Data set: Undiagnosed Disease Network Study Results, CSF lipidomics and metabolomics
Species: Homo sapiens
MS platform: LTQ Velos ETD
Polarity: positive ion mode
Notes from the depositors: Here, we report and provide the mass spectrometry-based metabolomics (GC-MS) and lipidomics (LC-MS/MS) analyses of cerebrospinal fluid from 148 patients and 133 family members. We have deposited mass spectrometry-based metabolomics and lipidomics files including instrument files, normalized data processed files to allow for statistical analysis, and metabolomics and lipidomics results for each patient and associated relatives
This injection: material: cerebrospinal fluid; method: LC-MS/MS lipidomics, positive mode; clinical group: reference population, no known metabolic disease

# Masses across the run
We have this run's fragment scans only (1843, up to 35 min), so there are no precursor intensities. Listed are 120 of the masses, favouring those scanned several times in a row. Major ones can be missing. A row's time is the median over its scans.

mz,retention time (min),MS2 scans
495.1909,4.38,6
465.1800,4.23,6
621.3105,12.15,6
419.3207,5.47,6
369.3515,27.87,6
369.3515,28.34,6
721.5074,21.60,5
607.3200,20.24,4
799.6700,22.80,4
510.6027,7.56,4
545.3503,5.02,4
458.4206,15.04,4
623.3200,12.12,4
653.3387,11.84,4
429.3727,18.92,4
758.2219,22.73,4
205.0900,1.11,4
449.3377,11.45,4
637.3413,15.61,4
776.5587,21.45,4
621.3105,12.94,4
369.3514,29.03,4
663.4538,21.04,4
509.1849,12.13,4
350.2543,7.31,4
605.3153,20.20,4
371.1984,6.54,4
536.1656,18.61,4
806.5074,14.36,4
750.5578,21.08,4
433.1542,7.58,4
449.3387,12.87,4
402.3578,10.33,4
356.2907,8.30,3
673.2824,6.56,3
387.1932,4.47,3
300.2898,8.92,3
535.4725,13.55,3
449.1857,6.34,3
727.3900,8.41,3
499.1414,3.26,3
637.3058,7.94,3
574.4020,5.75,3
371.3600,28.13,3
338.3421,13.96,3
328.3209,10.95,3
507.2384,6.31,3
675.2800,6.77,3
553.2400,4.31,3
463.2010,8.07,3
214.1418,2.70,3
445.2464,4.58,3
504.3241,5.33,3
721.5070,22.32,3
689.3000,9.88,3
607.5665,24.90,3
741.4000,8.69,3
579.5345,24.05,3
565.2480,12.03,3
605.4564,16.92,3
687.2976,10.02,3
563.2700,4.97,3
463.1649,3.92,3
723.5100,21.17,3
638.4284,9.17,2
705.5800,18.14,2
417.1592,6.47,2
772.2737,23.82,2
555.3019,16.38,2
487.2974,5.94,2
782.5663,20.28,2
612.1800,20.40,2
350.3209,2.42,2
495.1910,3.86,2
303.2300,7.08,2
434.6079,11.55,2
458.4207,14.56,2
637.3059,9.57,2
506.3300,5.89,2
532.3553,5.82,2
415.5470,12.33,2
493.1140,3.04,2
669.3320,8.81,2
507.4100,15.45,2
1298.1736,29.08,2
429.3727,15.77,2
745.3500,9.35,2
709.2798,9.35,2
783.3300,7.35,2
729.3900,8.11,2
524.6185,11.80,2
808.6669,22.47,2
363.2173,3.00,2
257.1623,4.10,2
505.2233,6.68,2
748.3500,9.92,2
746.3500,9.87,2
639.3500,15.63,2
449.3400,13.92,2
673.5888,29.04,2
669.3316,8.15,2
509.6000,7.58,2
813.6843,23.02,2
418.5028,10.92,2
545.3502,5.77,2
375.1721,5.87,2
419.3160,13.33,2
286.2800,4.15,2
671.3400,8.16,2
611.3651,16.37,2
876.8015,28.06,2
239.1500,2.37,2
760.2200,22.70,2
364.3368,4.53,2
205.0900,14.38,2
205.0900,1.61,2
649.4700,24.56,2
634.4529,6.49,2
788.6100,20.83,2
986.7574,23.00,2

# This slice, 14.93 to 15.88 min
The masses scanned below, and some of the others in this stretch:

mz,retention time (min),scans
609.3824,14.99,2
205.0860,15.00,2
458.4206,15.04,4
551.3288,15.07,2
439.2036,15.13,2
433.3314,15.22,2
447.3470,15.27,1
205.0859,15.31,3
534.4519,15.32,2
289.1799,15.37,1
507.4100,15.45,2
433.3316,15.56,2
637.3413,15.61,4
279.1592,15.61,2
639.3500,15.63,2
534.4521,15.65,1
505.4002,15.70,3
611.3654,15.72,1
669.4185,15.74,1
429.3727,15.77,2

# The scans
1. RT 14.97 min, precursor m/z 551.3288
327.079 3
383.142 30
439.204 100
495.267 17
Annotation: [M+H]+ of C34H47O4P; best candidate, uncertain: bis(2,4-ditert-butylphenyl) phenyl phosphate, CC(C)(C)c1ccc(OP(=O)(Oc2ccccc2)Oc2ccc(C(C)(C)C)cc2C(C)(C)C)c(C(C)(C)C)c1. Estimated probability 0.55. Likely class: Organic phosphoric acids and derivatives.
Annotated peaks: 383.142 C22H24O4P+; 439.204 C26H32O4P+; 495.267 C30H40O4P+ (C4H8 lost)
Candidates for C34H47O4P [M+H]+, with the chance of each: 55% bis(2,4-ditert-butylphenyl) phenyl phosphate, CC(C)(C)c1ccc(OP(=O)(Oc2ccccc2)Oc2ccc(C(C)(C)C)cc2C(C)(C)C)c(C(C)(C)C)c1; 45% not listed

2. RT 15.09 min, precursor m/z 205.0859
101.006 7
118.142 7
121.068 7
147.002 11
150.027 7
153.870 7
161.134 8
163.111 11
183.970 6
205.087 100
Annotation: Best ion formula, uncertain: C12H13O3+. A better scan would help confirm this.

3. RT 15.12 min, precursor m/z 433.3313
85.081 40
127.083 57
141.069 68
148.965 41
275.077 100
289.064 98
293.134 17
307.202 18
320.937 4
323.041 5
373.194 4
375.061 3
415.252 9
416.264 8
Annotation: Best ion formula, uncertain: C27H45O4+. A better scan would help confirm this. Some main peaks are unassigned, so the spectrum may be mixed.

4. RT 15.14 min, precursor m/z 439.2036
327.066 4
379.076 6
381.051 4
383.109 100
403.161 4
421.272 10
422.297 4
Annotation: Best ion formula, uncertain: C26H32O4P+. A better scan would help confirm this. Some main peaks are unassigned, so the spectrum may be mixed.

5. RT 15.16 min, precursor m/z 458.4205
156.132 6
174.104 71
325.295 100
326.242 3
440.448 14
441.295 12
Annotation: Ion formula C27H56NO4+; adduct and structure open. A better scan would help confirm this.

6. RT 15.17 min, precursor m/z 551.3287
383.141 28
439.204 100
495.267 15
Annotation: [M+H]+ of C34H47O4P; best candidate, uncertain: bis(2,4-ditert-butylphenyl) phenyl phosphate, CC(C)(C)c1ccc(OP(=O)(Oc2ccccc2)Oc2ccc(C(C)(C)C)cc2C(C)(C)C)c(C(C)(C)C)c1. Estimated probability 0.55. Likely class: Organic phosphoric acids and derivatives.
Annotated peaks: 383.141 C22H24O4P+; 439.204 C26H32O4P+; 495.267 C30H40O4P+ (C4H8 lost)
Candidates for C34H47O4P [M+H]+, with the chance of each: 55% bis(2,4-ditert-butylphenyl) phenyl phosphate, CC(C)(C)c1ccc(OP(=O)(Oc2ccccc2)Oc2ccc(C(C)(C)C)cc2C(C)(C)C)c(C(C)(C)C)c1; 45% not listed

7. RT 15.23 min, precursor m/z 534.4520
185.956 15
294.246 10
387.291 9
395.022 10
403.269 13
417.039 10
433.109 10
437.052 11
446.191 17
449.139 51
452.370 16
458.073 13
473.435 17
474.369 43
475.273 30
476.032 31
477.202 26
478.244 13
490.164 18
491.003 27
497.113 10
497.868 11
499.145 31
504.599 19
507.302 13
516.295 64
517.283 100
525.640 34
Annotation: Best ion formula, uncertain: C33H60NO4+. A better scan would help confirm this. Some main peaks are unassigned, so the spectrum may be mixed.

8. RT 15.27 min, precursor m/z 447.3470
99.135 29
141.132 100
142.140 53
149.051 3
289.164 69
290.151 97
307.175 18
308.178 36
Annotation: Best ion formula, uncertain: C28H47O4+. A better scan would help confirm this. Some main peaks are unassigned, so the spectrum may be mixed.

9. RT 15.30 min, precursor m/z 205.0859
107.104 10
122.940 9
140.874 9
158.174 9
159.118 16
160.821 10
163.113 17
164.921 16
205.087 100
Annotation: Best ion formula, uncertain: C12H13O3+. A better scan would help confirm this.

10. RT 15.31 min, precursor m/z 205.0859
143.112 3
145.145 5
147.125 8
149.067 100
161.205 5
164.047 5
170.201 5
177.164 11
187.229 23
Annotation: Best ion formula, uncertain: C12H13O3+. A better scan would help confirm this. Some main peaks are unassigned, so the spectrum may be mixed.

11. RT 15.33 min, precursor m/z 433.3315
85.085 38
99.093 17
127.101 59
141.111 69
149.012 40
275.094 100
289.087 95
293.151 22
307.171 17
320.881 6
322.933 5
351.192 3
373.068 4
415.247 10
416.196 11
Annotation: Best ion formula, uncertain: C27H45O4+. A better scan would help confirm this. Some main peaks are unassigned, so the spectrum may be mixed.

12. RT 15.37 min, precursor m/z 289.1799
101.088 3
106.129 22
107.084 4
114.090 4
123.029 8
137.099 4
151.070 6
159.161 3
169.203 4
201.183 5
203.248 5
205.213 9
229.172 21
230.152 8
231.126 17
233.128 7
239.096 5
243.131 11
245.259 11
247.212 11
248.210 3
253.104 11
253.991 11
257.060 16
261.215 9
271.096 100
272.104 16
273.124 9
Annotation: Best ion formula, uncertain: C18H25O3+. A better scan would help confirm this. Some main peaks are unassigned, so the spectrum may be mixed.

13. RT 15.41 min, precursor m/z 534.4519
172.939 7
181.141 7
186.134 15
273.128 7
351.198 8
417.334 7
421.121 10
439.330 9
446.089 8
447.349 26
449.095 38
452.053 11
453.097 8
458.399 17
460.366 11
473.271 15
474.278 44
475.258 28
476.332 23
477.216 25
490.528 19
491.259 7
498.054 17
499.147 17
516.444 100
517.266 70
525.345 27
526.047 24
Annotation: Best ion formula, uncertain: C33H60NO4+.

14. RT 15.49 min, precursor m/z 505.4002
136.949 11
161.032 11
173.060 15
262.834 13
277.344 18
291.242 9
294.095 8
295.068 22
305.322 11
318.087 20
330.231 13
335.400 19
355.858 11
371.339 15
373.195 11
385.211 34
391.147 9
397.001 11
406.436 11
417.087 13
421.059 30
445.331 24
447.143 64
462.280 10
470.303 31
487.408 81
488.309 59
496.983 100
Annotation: Best ion formula, uncertain: C30H53N2O4+. A better scan would help confirm this. Some main peaks are unassigned, so the spectrum may be mixed.

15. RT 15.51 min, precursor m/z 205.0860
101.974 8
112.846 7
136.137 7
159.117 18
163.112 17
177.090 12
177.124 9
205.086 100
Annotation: Best ion formula, uncertain: C12H13O3+. A better scan would help confirm this.

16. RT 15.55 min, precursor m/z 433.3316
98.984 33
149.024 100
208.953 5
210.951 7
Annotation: Best ion formula, uncertain: C27H45O4+. Estimated probability 0.58.
Annotated peaks: 149.024 C8H5O3+
Candidates for C27H44O4 [M+H]+, with the chance of each: 16% 2-O-decyl 1-O-nonyl benzene-1,2-dicarboxylate, CCCCCCCCCCOC(=O)c1ccccc1C(=O)OCCCCCCCCC; 84% not listed

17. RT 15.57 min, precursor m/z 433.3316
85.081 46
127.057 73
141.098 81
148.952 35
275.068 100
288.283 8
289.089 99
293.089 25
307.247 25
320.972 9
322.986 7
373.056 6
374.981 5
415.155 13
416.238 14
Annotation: Best ion formula, uncertain: C27H45O4+. A better scan would help confirm this. Some main peaks are unassigned, so the spectrum may be mixed.

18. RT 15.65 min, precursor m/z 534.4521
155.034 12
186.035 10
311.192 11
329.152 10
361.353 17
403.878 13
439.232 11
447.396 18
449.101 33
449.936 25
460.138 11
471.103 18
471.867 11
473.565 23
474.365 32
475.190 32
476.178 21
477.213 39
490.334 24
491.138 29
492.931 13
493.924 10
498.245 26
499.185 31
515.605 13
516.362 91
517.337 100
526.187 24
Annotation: Best ion formula, uncertain: C33H60NO4+. A better scan would help confirm this. Some main peaks are unassigned, so the spectrum may be mixed.

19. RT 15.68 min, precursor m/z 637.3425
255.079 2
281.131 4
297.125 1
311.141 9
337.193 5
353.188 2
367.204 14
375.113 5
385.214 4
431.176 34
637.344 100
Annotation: Candidate ion formulas, none certain: C34H55O7P2+ 0.21. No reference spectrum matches.

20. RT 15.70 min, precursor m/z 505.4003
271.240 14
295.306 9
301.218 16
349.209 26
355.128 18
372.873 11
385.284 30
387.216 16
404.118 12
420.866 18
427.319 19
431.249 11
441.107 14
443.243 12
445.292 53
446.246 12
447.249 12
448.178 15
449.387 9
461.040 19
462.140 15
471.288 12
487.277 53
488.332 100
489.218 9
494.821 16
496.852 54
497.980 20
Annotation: Best ion formula, uncertain: C30H53N2O4+. A better scan would help confirm this. Some main peaks are unassigned, so the spectrum may be mixed.

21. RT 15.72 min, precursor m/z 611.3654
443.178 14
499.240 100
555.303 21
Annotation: Best ion formula, uncertain: C40H52O3P+. Estimated probability 0.66. Likely class: Benzene and substituted derivatives.
Annotated peaks: 443.178 C28H28O3P+; 499.240 C32H36O3P+; 555.303 C36H44O3P+ (C4H8 lost)
Candidates for C40H51O3P [M+H]+, with the chance of each: 10% CC(C)(C)c1ccc(OP(Oc2ccc(-c3ccccc3)cc2)Oc2ccc(C(C)(C)C)cc2C(C)(C)C)c(C(C)(C)C)c1 (in silico); 90% not listed

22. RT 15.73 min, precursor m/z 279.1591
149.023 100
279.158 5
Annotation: Ion C16H23O4+, likely [M+H]+ of C16H22O4; structure open. Estimated probability 0.78. Likely class: Benzene and substituted derivatives. A better scan would help confirm this.
Annotated peaks: 149.023 C8H5O3+; 279.158 precursor

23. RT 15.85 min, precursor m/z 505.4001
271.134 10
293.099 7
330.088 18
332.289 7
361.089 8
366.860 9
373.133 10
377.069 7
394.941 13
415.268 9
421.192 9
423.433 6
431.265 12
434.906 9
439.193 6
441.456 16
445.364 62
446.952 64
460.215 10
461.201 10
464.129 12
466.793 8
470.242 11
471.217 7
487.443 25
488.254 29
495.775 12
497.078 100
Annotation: Best ion formula, uncertain: C30H53N2O4+. A better scan would help confirm this. Some main peaks are unassigned, so the spectrum may be mixed.

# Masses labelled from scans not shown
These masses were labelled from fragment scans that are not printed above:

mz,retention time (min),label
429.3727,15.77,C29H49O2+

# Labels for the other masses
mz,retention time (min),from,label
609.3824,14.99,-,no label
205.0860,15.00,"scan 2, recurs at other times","tentatively C12H13O3+ (perhaps background, or a peak's tail)"
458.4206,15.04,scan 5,probably C27H56NO4+
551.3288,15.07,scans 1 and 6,"tentatively bis(2,4-ditert-butylphenyl) phenyl phosphate, C34H47O4P [M+H]+, usually a lab contaminant"
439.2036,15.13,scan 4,tentatively C26H32O4P+ (the spectrum may be mixed)
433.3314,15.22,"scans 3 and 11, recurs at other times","tentatively C27H45O4+ (the spectrum may be mixed) (perhaps background, or a peak's tail)"
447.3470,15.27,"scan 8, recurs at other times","tentatively C28H47O4+ (the spectrum may be mixed) (perhaps background, or a peak's tail)"
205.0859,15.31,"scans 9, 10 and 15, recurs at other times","tentatively C12H13O3+ (perhaps background, or a peak's tail)"
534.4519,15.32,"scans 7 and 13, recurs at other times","tentatively C33H60NO4+ (the spectrum may be mixed) (perhaps background, or a peak's tail)"
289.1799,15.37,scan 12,tentatively C18H25O3+ (the spectrum may be mixed)
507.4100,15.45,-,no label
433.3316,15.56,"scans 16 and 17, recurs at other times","tentatively C27H45O4+ (perhaps background, or a peak's tail)"
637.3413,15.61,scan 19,no label
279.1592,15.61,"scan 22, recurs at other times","probably C16H22O4 [M+H]+ (perhaps background, or a peak's tail)"
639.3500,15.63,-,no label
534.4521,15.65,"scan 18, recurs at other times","tentatively C33H60NO4+ (the spectrum may be mixed) (perhaps background, or a peak's tail)"
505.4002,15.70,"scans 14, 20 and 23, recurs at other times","tentatively C30H53N2O4+ (the spectrum may be mixed) (perhaps background, or a peak's tail)"
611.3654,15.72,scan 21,tentatively C40H52O3P+
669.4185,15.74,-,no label